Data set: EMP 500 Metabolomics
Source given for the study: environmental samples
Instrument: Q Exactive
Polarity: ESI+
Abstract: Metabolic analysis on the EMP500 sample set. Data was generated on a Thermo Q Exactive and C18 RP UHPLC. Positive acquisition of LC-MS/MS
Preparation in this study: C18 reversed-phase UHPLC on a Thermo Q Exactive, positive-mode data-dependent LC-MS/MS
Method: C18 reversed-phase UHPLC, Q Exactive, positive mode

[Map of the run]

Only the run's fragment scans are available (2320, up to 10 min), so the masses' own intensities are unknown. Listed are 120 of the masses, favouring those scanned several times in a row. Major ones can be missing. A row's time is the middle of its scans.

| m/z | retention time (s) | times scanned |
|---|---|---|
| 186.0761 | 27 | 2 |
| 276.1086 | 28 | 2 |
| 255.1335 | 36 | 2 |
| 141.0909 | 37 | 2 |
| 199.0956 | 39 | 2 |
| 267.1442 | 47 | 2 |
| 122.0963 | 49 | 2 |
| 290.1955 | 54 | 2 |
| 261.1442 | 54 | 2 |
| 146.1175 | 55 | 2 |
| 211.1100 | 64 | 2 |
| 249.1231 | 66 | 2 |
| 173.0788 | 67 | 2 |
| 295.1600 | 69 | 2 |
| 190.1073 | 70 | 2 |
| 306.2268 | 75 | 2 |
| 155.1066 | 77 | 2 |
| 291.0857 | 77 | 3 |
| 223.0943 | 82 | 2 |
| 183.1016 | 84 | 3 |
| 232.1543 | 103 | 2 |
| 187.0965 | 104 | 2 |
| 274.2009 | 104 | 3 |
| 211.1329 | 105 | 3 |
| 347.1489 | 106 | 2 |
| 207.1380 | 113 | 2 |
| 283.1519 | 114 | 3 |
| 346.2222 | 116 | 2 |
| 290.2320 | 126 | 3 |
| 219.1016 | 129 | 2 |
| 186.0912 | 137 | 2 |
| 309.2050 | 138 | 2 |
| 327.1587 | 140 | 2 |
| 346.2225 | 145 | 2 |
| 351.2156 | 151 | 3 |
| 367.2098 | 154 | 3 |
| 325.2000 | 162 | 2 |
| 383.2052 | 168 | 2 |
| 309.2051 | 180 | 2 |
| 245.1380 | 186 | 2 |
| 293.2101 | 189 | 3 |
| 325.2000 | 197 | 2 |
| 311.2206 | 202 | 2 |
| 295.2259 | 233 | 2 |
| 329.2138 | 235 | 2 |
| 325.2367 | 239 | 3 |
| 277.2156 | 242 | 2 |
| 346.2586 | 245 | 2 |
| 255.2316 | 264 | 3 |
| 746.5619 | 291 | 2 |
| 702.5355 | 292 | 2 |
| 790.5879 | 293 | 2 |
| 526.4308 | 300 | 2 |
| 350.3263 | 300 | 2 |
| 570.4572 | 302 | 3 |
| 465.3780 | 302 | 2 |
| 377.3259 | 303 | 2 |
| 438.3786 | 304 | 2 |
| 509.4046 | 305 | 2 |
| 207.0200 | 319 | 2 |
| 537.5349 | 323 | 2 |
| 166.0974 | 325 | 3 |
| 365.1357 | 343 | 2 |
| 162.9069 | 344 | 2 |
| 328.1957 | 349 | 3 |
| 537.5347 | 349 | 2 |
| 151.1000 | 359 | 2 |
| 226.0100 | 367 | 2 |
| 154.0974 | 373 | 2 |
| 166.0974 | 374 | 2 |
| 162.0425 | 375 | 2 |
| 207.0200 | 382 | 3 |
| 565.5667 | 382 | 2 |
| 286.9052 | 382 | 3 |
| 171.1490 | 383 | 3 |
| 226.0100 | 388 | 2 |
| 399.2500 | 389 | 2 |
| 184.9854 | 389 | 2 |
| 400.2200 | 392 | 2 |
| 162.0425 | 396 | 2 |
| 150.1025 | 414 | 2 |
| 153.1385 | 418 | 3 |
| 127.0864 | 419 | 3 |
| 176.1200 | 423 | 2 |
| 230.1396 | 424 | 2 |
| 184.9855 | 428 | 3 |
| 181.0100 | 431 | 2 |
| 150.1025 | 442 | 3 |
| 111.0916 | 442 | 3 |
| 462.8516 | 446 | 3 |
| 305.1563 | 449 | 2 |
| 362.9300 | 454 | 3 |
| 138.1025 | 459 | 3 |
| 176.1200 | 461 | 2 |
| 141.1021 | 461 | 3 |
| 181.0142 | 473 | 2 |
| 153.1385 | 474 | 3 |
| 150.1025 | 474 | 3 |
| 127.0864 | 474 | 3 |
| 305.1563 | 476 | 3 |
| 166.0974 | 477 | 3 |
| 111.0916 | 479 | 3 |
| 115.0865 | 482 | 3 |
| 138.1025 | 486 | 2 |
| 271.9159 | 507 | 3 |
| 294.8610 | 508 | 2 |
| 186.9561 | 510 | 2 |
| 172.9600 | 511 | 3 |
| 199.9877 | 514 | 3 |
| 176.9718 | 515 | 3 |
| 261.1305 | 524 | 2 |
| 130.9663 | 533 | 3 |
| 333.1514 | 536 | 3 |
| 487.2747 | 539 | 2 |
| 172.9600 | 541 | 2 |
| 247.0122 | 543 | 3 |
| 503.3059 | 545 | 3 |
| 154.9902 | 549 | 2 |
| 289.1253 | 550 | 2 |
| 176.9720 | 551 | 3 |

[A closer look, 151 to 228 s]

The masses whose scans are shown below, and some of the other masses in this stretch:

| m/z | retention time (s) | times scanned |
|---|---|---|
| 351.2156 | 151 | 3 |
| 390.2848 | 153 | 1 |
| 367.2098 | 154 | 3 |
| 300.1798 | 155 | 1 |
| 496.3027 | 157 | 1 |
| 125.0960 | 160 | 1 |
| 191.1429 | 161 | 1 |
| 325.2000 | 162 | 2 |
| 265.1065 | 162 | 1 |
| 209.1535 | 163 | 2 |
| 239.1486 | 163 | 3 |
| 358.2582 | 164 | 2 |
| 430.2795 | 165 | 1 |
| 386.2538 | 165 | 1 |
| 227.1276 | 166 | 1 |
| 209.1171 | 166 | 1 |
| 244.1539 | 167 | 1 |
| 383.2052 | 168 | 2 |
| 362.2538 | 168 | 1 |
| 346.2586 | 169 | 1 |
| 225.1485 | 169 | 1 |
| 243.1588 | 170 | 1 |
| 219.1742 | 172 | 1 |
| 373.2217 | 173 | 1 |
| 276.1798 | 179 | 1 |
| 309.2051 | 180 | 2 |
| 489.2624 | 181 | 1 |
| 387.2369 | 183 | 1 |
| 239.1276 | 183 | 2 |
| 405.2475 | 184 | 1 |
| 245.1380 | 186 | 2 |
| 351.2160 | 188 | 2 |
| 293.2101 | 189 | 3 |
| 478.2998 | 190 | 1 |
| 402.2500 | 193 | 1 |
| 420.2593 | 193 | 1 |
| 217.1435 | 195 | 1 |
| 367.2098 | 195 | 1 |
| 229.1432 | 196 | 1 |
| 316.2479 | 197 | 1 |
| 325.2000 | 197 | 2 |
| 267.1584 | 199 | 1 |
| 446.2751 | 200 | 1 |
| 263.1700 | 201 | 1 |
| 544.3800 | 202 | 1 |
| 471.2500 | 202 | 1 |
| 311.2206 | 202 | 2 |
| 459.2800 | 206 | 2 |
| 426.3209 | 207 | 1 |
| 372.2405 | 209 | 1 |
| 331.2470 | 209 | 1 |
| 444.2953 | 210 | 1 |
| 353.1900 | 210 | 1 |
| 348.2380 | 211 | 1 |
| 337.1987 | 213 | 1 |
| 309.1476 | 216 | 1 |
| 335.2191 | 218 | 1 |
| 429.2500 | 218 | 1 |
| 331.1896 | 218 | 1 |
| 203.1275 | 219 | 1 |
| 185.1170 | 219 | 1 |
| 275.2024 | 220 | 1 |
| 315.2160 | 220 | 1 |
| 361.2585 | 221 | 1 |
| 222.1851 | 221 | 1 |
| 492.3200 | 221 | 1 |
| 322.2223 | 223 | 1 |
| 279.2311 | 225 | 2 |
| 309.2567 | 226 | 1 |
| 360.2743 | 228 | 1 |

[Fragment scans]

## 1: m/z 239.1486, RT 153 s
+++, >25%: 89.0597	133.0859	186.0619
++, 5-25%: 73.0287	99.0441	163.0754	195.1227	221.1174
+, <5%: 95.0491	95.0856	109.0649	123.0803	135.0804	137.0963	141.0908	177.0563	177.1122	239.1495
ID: Likely pentaethylene glycol, OCCOCCOCCOCCOCCO (C10H22O6, [M+H]+). Class: Organooxygen compounds.
Assigned peaks:
- 73.0287: C3H5O2+
- 89.0597: C4H9O2+ from *CCOCCO
- 95.0491: C6H7O+
- 99.0441: C5H7O2+
- 123.0803: C8H11O+
- 133.0859: C6H13O3+ from *CCOCCOCCO
- 135.0804: C9H11O+
- 177.1122: C8H17O4+ from *CCOCCOCCOCCO
- 195.1227: C8H19O5+
- 239.1495: C10H23O6+ (precursor)
Structure candidates for C10H22O6 [M+H]+, most likely first:
- pentaethylene glycol, OCCOCCOCCOCCOCCO, p=79%
- other, p=21%

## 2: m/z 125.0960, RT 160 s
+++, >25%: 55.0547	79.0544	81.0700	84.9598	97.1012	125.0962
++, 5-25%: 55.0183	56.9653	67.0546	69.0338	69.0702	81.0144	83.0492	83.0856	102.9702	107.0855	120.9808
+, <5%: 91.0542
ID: Likely formula C8H12O ([M+H]+, ion C8H13O+).
Assigned peaks:
- 55.0183: C3H3O+
- 55.0547: C4H7+
- 67.0546: C5H7+
- 69.0338: C4H5O+
- 69.0702: C5H9+
- 79.0544: C6H7+
- 81.0700: C6H9+
- 83.0492: C5H7O+
- 83.0856: C6H11+
- 97.1012: C7H13+
- 107.0855: C8H11+
- 125.0962: C8H13O+ (precursor)

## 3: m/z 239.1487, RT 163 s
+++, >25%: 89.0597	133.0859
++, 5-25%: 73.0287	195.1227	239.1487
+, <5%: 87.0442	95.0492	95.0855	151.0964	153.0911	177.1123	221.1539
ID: Likely pentaethylene glycol, OCCOCCOCCOCCOCCO (C10H22O6, [M+H]+). Class: Organooxygen compounds.
Assigned peaks:
- 73.0287: C3H5O2+
- 89.0597: C4H9O2+ from *CCOCCO
- 133.0859: C6H13O3+ from *CCOCCOCCO
- 177.1123: C8H17O4+ from *CCOCCOCCOCCO
- 195.1227: C8H19O5+
- 239.1487: C10H23O6+ (precursor)
Structure candidates for C10H22O6 [M+H]+, most likely first:
- pentaethylene glycol, OCCOCCOCCOCCOCCO, p=84%
- other, p=16%

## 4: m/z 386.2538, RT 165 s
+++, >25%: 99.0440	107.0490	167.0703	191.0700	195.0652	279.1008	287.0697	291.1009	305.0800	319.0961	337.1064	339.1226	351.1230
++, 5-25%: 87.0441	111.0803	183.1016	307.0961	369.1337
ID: Tentative composition C20H36NO6+. This scan alone may not settle the call.
Assigned peaks:
- 87.0441: C4H7O2+
- 99.0440: C5H7O2+
- 107.0490: C7H7O+
- 111.0803: C7H11O+
- 167.0703: C9H11O3+
- 183.1016: C10H15O3+
- 191.0700: C11H11O3+
- 195.0652: C10H11O4+

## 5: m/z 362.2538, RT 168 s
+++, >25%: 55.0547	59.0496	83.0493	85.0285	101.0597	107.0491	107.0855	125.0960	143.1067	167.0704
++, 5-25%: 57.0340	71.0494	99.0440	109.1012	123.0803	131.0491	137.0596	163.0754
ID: Likely formula C18H32O6 ([M+NH4]+, ion C18H36NO6+).
Assigned peaks:
- 55.0547: C4H7+
- 57.0340: C3H5O+
- 59.0496: C3H7O+
- 71.0494: C4H7O+
- 83.0493: C5H7O+
- 85.0285: C4H5O2+
- 99.0440: C5H7O2+
- 101.0597: C5H9O2+
- 107.0491: C7H7O+
- 107.0855: C8H11+
- 109.1012: C8H13+
- 123.0803: C8H11O+
- 125.0960: C8H13O+
- 131.0491: C9H7O+
- 137.0596: C8H9O2+
- 143.1067: C8H15O2+
- 163.0754: C10H11O2+
- 167.0704: C9H11O3+

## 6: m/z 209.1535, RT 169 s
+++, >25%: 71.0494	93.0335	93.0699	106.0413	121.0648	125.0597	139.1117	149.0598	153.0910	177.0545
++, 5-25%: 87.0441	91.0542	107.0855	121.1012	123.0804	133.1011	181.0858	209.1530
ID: Likely formula C13H20O2 ([M+H]+, ion C13H21O2+).
Assigned peaks:
- 71.0494: C4H7O+
- 87.0441: C4H7O2+
- 91.0542: C7H7+
- 93.0335: C6H5O+
- 93.0699: C7H9+
- 106.0413: C7H6O+•
- 107.0855: C8H11+
- 121.0648: C8H9O+
- 121.1012: C9H13+
- 123.0804: C8H11O+
- 125.0597: C7H9O2+
- 133.1011: C10H13+
- 139.1117: C9H15O+
- 153.0910: C9H13O2+
- 209.1530: C13H21O2+ (precursor)
Structure candidates for C13H20O2 [M+H]+, most likely first:
- CC(=O)C=CC12OC1(C)CCCC2(C)C, p=5%
- hydroxy-beta-ionone, CC(=O)C=CC1=C(C)CC(O)CC1(C)C, p=5%
- other, p=90%

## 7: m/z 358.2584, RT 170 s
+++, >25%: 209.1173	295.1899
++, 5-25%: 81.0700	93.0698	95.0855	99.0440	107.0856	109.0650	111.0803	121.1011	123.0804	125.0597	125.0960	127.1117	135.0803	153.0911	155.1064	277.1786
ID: Tentative composition C19H36NO5+.
Assigned peaks:
- 81.0700: C6H9+
- 93.0698: C7H9+
- 95.0855: C7H11+
- 99.0440: C5H7O2+
- 107.0856: C8H11+
- 109.0650: C7H9O+
- 111.0803: C7H11O+
- 121.1011: C9H13+
- 123.0804: C8H11O+
- 125.0597: C7H9O2+
- 125.0960: C8H13O+
- 127.1117: C8H15O+
- 135.0803: C9H11O+
- 153.0911: C9H13O2+
- 155.1064: C9H15O2+
- 277.1786: C17H25O3+
- 295.1899: C17H27O4+

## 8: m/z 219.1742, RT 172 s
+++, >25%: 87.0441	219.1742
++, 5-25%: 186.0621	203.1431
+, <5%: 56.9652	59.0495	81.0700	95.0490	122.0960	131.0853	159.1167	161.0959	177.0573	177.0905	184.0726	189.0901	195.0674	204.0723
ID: Tentative composition C15H23O+.

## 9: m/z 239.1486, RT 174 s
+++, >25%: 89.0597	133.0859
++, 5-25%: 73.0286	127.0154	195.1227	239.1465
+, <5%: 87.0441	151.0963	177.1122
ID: Likely pentaethylene glycol, OCCOCCOCCOCCOCCO (C10H22O6, [M+H]+). Class: Organooxygen compounds.
Assigned peaks:
- 73.0286: C3H5O2+
- 89.0597: C4H9O2+ from *CCOCCO
- 133.0859: C6H13O3+ from *CCOCCOCCO
- 177.1122: C8H17O4+ from *CCOCCOCCOCCO
- 195.1227: C8H19O5+
- 239.1465: C10H23O6+ (precursor)
Structure candidates for C10H22O6 [M+H]+, most likely first:
- pentaethylene glycol, OCCOCCOCCOCCOCCO, p=85%
- other, p=15%

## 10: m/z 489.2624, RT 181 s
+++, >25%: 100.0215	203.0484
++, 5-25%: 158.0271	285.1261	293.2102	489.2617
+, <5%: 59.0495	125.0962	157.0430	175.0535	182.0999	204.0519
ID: Tentative composition C23H41N2O7S+.
Assigned peaks:
- 100.0215: C4H6NS+
- 158.0271: C6H8NO2S+
- 285.1261: C13H21N2O3S+
- 293.2102: C18H29O3+
- 489.2617: C23H41N2O7S+ (precursor)
Structure candidates for C23H40N2O7S [M+H]+, most likely first:
- CCCCCC(O)C(C=CC(=O)CCCCCCCC(=O)O)SCC(N)C(=O)NCC(=O)O (in silico), p=20%
- other, p=80%

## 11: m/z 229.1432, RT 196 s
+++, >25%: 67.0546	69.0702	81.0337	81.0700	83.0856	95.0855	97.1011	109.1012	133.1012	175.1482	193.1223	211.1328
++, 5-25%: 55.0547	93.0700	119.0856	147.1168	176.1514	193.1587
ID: Likely the lipid FA 12:2;O2 (C12H20O4, [M+H]+).
Assigned peaks:
- 55.0547: C4H7+
- 67.0546: C5H7+
- 69.0702: C5H9+
- 81.0337: C5H5O+
- 81.0700: C6H9+
- 83.0856: C6H11+
- 93.0700: C7H9+
- 95.0855: C7H11+
- 97.1011: C7H13+
- 109.1012: C8H13+
- 119.0856: C9H11+
- 133.1012: C10H13+
- 147.1168: C11H15+
- 193.1223: C12H17O2+
- 211.1328: C12H19O3+

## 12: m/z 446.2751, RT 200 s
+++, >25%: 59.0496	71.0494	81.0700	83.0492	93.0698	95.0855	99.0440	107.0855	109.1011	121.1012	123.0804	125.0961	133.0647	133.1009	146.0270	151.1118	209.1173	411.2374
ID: Tentative composition C22H40NO8+. Another ion of the same compound would help confirm this.
Assigned peaks:
- 59.0496: C3H7O+
- 71.0494: C4H7O+
- 81.0700: C6H9+
- 83.0492: C5H7O+
- 93.0698: C7H9+
- 95.0855: C7H11+
- 99.0440: C5H7O2+
- 107.0855: C8H11+
- 109.1011: C8H13+
- 121.1012: C9H13+
- 123.0804: C8H11O+
- 125.0961: C8H13O+
- 133.0647: C9H9O+
- 133.1009: C10H13+
- 151.1118: C10H15O+
- 209.1173: C12H17O3+
- 411.2374: C22H35O7+

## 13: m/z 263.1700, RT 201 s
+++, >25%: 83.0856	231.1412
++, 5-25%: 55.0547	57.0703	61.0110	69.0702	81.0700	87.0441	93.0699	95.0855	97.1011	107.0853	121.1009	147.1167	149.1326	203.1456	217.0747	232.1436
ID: By mass alone: 57.0703 C4H9+, 55.0547 C4H7+. No formula scored well. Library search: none.

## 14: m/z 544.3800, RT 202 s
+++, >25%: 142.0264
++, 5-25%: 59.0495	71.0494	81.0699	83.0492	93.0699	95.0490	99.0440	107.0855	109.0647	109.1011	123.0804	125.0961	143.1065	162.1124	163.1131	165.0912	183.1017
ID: By mass alone: 109.1011 C8H13+, 107.0855 C8H11+, 93.0699 C7H9+, 81.0699 C6H9+, 71.0494 C4H7O+, 59.0495 C3H7O+. No formula scored well. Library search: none.

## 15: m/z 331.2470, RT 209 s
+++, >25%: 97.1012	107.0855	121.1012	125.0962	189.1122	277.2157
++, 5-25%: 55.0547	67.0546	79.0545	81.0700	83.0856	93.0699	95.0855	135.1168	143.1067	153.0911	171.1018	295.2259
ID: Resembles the [M+H]+ spectrum of FA 18:2;O (m/z 297.2424); the precursor differs by +H2O2. Formula C18H34O5, [M+H]+. The link is tentative.
Assigned peaks:
- 55.0547: C4H7+
- 67.0546: C5H7+
- 79.0545: C6H7+
- 81.0700: C6H9+
- 83.0856: C6H11+
- 93.0699: C7H9+
- 95.0855: C7H11+
- 97.1012: C7H13+
- 107.0855: C8H11+
- 121.1012: C9H13+
- 125.0962: C8H13O+
- 135.1168: C10H15+
- 143.1067: C8H15O2+
- 153.0911: C9H13O2+
- 189.1122: C9H17O4+
- 277.2157: C18H29O2+
- 295.2259: C18H31O3+

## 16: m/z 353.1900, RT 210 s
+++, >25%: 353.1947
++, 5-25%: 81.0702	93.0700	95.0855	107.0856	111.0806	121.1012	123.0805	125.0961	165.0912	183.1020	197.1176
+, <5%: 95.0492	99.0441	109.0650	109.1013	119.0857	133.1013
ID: By mass alone: 133.1013 C10H13+, 121.1012 C9H13+, 119.0857 C9H11+, 111.0806 C7H11O+, 109.1013 C8H13+, 109.0650 C7H9O+, 107.0856 C8H11+, 95.0855 C7H11+, 93.0700 C7H9+, 81.0702 C6H9+. Formula candidates: C14H29N2O8+ 0.11. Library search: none.

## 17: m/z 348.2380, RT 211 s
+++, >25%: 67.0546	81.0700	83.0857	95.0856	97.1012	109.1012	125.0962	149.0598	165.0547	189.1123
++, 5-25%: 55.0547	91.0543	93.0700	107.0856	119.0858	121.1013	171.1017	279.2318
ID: Likely formula C17H30O6 ([M+NH4]+, ion C17H34NO6+).
Assigned peaks:
- 55.0547: C4H7+
- 67.0546: C5H7+
- 81.0700: C6H9+
- 83.0857: C6H11+
- 91.0543: C7H7+
- 93.0700: C7H9+
- 95.0856: C7H11+
- 97.1012: C7H13+
- 107.0856: C8H11+
- 109.1012: C8H13+
- 119.0858: C9H11+
- 121.1013: C9H13+
- 125.0962: C8H13O+
- 149.0598: C9H9O2+
- 165.0547: C9H9O3+
- 171.1017: C9H15O3+
- 189.1123: C9H17O4+

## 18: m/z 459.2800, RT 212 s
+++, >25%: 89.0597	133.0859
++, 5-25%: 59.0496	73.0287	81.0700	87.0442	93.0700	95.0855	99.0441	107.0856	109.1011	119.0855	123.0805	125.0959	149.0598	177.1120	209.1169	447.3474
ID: [M+H]+ of C20H42O11; probably decaethylene glycol, OCCOCCOCCOCCOCCOCCOCCOCCOCCOCCO or a near isomer. Class: Organooxygen compounds.
Assigned peaks:
- 59.0496: C3H7O+
- 73.0287: C3H5O2+
- 81.0700: C6H9+
- 87.0442: C4H7O2+
- 89.0597: C4H9O2+
- 93.0700: C7H9+
- 95.0855: C7H11+
- 99.0441: C5H7O2+
- 107.0856: C8H11+
- 109.1011: C8H13+
- 119.0855: C9H11+
- 123.0805: C8H11O+
- 125.0959: C8H13O+
- 133.0859: C6H13O3+
- 149.0598: C9H9O2+
- 177.1120: C8H17O4+
- 209.1169: C12H17O3+
Structure candidates for C20H42O11 [M+H]+, most likely first:
- decaethylene glycol, OCCOCCOCCOCCOCCOCCOCCOCCOCCOCCO, p=47%
- other, p=53%

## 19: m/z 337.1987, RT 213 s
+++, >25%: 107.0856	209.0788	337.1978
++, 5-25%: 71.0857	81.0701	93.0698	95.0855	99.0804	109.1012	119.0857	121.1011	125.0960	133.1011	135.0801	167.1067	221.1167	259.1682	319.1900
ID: The ion is C17H30NaO5+. Another ion of the same compound would help confirm this.
Assigned peaks:
- 71.0857: C5H11+
- 81.0701: C6H9+
- 93.0698: C7H9+
- 95.0855: C7H11+
- 99.0804: C6H11O+
- 107.0856: C8H11+
- 109.1012: C8H13+
- 119.0857: C9H11+
- 121.1011: C9H13+
- 125.0960: C8H13O+
- 133.1011: C10H13+
- 135.0801: C9H11O+
- 167.1067: C10H15O2+
- 209.0788: C9H14NaO4+
- 337.1978: C17H30NaO5+ (precursor)

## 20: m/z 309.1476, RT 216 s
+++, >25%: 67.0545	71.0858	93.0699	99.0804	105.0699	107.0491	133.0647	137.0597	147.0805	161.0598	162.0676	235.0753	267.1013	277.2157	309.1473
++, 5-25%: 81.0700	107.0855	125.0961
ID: The ion is C20H21O3+.
Assigned peaks:
- 67.0545: C5H7+
- 71.0858: C5H11+
- 81.0700: C6H9+
- 93.0699: C7H9+
- 99.0804: C6H11O+
- 105.0699: C8H9+
- 107.0491: C7H7O+
- 107.0855: C8H11+
- 125.0961: C8H13O+
- 133.0647: C9H9O+
- 137.0597: C8H9O2+
- 147.0805: C10H11O+
- 161.0598: C10H9O2+
- 162.0676: C10H10O2+•
- 235.0753: C16H11O2+
- 267.1013: C17H15O3+
- 309.1473: C20H21O3+ (precursor)

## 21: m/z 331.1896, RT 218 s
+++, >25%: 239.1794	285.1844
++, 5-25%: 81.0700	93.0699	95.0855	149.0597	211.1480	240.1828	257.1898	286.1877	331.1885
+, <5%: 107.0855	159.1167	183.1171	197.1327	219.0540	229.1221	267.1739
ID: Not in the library, but it fragments like Gibberellin A12 (C=C1CC23CC1CCC2C1(C)CCCC(C)(C(=O)O)C1C3C(=O)O) offset by -2.0157 = -H2. Ion C20H27O4+, neutral C20H26O4. Reads as two fewer hydrogens (one more ring or double bond). The link is tentative.
Assigned peaks:
- 81.0700: C6H9+
- 93.0699: C7H9+
- 95.0855: C7H11+
- 107.0855: C8H11+
- 159.1167: C12H15+
- 183.1171: C14H15+
- 197.1327: C15H17+
- 211.1480: C16H19+
- 229.1221: C15H17O2+
- 239.1794: C18H23+
- 257.1898: C18H25O+
- 267.1739: C19H23O+
- 285.1844: C19H25O2+
- 331.1885: C20H27O4+ (precursor)

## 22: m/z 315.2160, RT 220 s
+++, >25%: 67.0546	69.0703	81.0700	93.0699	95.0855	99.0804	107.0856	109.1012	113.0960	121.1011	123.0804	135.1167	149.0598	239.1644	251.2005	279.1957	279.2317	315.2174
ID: Likely formula C17H30O5 ([M+H]+, ion C17H31O5+).
Assigned peaks:
- 67.0546: C5H7+
- 69.0703: C5H9+
- 81.0700: C6H9+
- 93.0699: C7H9+
- 95.0855: C7H11+
- 99.0804: C6H11O+
- 107.0856: C8H11+
- 109.1012: C8H13+
- 113.0960: C7H13O+
- 121.1011: C9H13+
- 123.0804: C8H11O+
- 135.1167: C10H15+
- 149.0598: C9H9O2+
- 239.1644: C14H23O3+
- 251.2005: C16H27O2+
- 279.1957: C17H27O3+
- 315.2174: C17H31O5+ (precursor)

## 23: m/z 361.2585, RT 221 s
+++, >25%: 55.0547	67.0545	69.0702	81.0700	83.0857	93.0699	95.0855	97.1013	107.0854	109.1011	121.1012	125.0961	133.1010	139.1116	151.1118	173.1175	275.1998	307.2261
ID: Likely formula C19H36O6 ([M+H]+, ion C19H37O6+). Class: Fatty Acyls.
Assigned peaks:
- 55.0547: C4H7+
- 67.0545: C5H7+
- 69.0702: C5H9+
- 81.0700: C6H9+
- 83.0857: C6H11+
- 93.0699: C7H9+
- 95.0855: C7H11+
- 97.1013: C7H13+
- 107.0854: C8H11+
- 109.1011: C8H13+
- 121.1012: C9H13+
- 125.0961: C8H13O+
- 133.1010: C10H13+
- 139.1116: C9H15O+
- 151.1118: C10H15O+
- 173.1175: C9H17O3+
- 275.1998: C18H27O2+
- 307.2261: C19H31O3+

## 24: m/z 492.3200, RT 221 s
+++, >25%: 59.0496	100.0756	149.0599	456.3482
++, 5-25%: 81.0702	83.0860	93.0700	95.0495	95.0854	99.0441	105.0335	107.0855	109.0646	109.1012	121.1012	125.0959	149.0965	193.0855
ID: By mass alone: 149.0965 C10H13O+, 121.1012 C9H13+, 109.1012 C8H13+, 107.0855 C8H11+, 95.0854 C7H11+, 95.0495 C6H7O+, 93.0700 C7H9+, 83.0860 C6H11+, 81.0702 C6H9+, 59.0496 C3H7O+. No formula scored well. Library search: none.

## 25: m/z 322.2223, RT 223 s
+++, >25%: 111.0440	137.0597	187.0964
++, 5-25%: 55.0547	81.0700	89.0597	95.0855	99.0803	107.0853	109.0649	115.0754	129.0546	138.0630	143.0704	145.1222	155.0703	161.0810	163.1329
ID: Likely formula C15H28O6 ([M+NH4]+, ion C15H32NO6+). Class: Fatty Acyls.
Assigned peaks:
- 55.0547: C4H7+
- 81.0700: C6H9+
- 89.0597: C4H9O2+
- 95.0855: C7H11+
- 99.0803: C6H11O+
- 107.0853: C8H11+
- 109.0649: C7H9O+
- 111.0440: C6H7O2+
- 115.0754: C6H11O2+
- 129.0546: C6H9O3+
- 137.0597: C8H9O2+
- 143.0704: C7H11O3+
- 145.1222: C8H17O2+
- 155.0703: C8H11O3+
- 161.0810: C7H13O4+
- 163.1329: C8H19O3+

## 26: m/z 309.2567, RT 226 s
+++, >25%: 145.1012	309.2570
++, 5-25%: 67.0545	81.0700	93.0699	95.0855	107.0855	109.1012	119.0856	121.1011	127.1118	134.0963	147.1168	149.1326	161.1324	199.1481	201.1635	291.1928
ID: The ion is C23H33+. Possibly formed in the source.
Assigned peaks:
- 67.0545: C5H7+
- 81.0700: C6H9+
- 93.0699: C7H9+
- 95.0855: C7H11+
- 107.0855: C8H11+
- 109.1012: C8H13+
- 119.0856: C9H11+
- 121.1011: C9H13+
- 145.1012: C11H13+
- 147.1168: C11H15+
- 149.1326: C11H17+
- 161.1324: C12H17+
- 199.1481: C15H19+
- 201.1635: C15H21+
- 309.2570: C23H33+ (precursor)

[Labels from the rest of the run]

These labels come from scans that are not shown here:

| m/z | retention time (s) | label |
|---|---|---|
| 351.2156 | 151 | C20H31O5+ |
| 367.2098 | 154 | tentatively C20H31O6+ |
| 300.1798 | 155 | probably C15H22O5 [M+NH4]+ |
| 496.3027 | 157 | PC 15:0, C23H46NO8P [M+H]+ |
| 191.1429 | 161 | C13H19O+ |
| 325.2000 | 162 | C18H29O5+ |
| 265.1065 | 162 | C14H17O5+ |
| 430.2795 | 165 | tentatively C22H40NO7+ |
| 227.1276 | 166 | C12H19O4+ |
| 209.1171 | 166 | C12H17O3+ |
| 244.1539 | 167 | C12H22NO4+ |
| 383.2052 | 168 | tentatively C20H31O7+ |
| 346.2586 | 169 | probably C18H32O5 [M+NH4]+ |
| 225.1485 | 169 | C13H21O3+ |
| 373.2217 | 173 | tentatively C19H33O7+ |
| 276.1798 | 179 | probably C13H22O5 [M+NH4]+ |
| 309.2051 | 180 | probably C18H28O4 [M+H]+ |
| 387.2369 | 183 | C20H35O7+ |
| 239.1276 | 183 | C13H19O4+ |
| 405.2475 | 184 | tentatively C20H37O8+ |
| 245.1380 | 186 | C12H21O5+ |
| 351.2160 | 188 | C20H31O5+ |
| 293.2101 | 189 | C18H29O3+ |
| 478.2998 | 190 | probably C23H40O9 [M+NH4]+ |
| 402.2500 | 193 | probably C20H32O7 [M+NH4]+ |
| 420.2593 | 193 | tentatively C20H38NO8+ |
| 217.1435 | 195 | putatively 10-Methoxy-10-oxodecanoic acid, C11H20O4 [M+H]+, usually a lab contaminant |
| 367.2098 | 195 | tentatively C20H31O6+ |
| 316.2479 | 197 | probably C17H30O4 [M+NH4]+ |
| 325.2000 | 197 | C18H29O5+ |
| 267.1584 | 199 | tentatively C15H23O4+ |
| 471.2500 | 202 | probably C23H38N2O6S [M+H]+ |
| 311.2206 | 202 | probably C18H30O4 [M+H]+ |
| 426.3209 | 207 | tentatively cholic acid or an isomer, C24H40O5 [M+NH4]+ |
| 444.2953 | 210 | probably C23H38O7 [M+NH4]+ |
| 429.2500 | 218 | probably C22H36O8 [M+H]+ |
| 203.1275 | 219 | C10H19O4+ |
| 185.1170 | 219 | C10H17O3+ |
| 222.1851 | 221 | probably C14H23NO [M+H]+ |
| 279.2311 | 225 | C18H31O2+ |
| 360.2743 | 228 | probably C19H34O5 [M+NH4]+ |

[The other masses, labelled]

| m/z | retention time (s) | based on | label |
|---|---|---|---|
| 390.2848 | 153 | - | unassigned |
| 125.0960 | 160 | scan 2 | probably C8H12O [M+H]+ |
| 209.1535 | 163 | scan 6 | probably C13H20O2 [M+H]+ |
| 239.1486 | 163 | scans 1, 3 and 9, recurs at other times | likely pentaethylene glycol, C10H22O6 [M+H]+, usually a lab contaminant (perhaps background, or a peak's tail) |
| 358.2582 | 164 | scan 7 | tentatively C19H36NO5+ |
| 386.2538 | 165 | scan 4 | tentatively C20H36NO6+ |
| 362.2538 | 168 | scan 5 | probably C18H32O6 [M+NH4]+ |
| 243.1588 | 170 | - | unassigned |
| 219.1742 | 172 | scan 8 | tentatively C15H23O+ |
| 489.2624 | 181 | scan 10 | tentatively C23H41N2O7S+ |
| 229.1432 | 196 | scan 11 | likely FA 12:2;O2, C12H20O4 [M+H]+ |
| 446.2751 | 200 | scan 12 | tentatively C22H40NO8+ |
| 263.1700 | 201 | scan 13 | unassigned |
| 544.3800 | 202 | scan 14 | unassigned |
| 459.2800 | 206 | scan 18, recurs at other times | likely decaethylene glycol or an isomer, C20H42O11 [M+H]+, usually a lab contaminant (perhaps background, or a peak's tail) |
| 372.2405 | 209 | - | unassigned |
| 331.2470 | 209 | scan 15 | probably C18H34O5 [M+H]+ |
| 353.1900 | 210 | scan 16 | unassigned |
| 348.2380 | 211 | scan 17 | probably C17H30O6 [M+NH4]+ |
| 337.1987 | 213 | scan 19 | probably C17H30NaO5+ |
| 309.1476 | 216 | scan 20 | C20H21O3+ |
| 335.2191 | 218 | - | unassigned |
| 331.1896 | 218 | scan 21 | C20H27O4+ |
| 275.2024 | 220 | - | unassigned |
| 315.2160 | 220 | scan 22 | probably C17H30O5 [M+H]+ |
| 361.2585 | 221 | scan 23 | probably C19H36O6 [M+H]+ |
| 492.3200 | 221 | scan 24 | unassigned |
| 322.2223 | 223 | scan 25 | probably C15H28O6 [M+NH4]+ |
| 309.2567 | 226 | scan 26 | probably C23H33+ |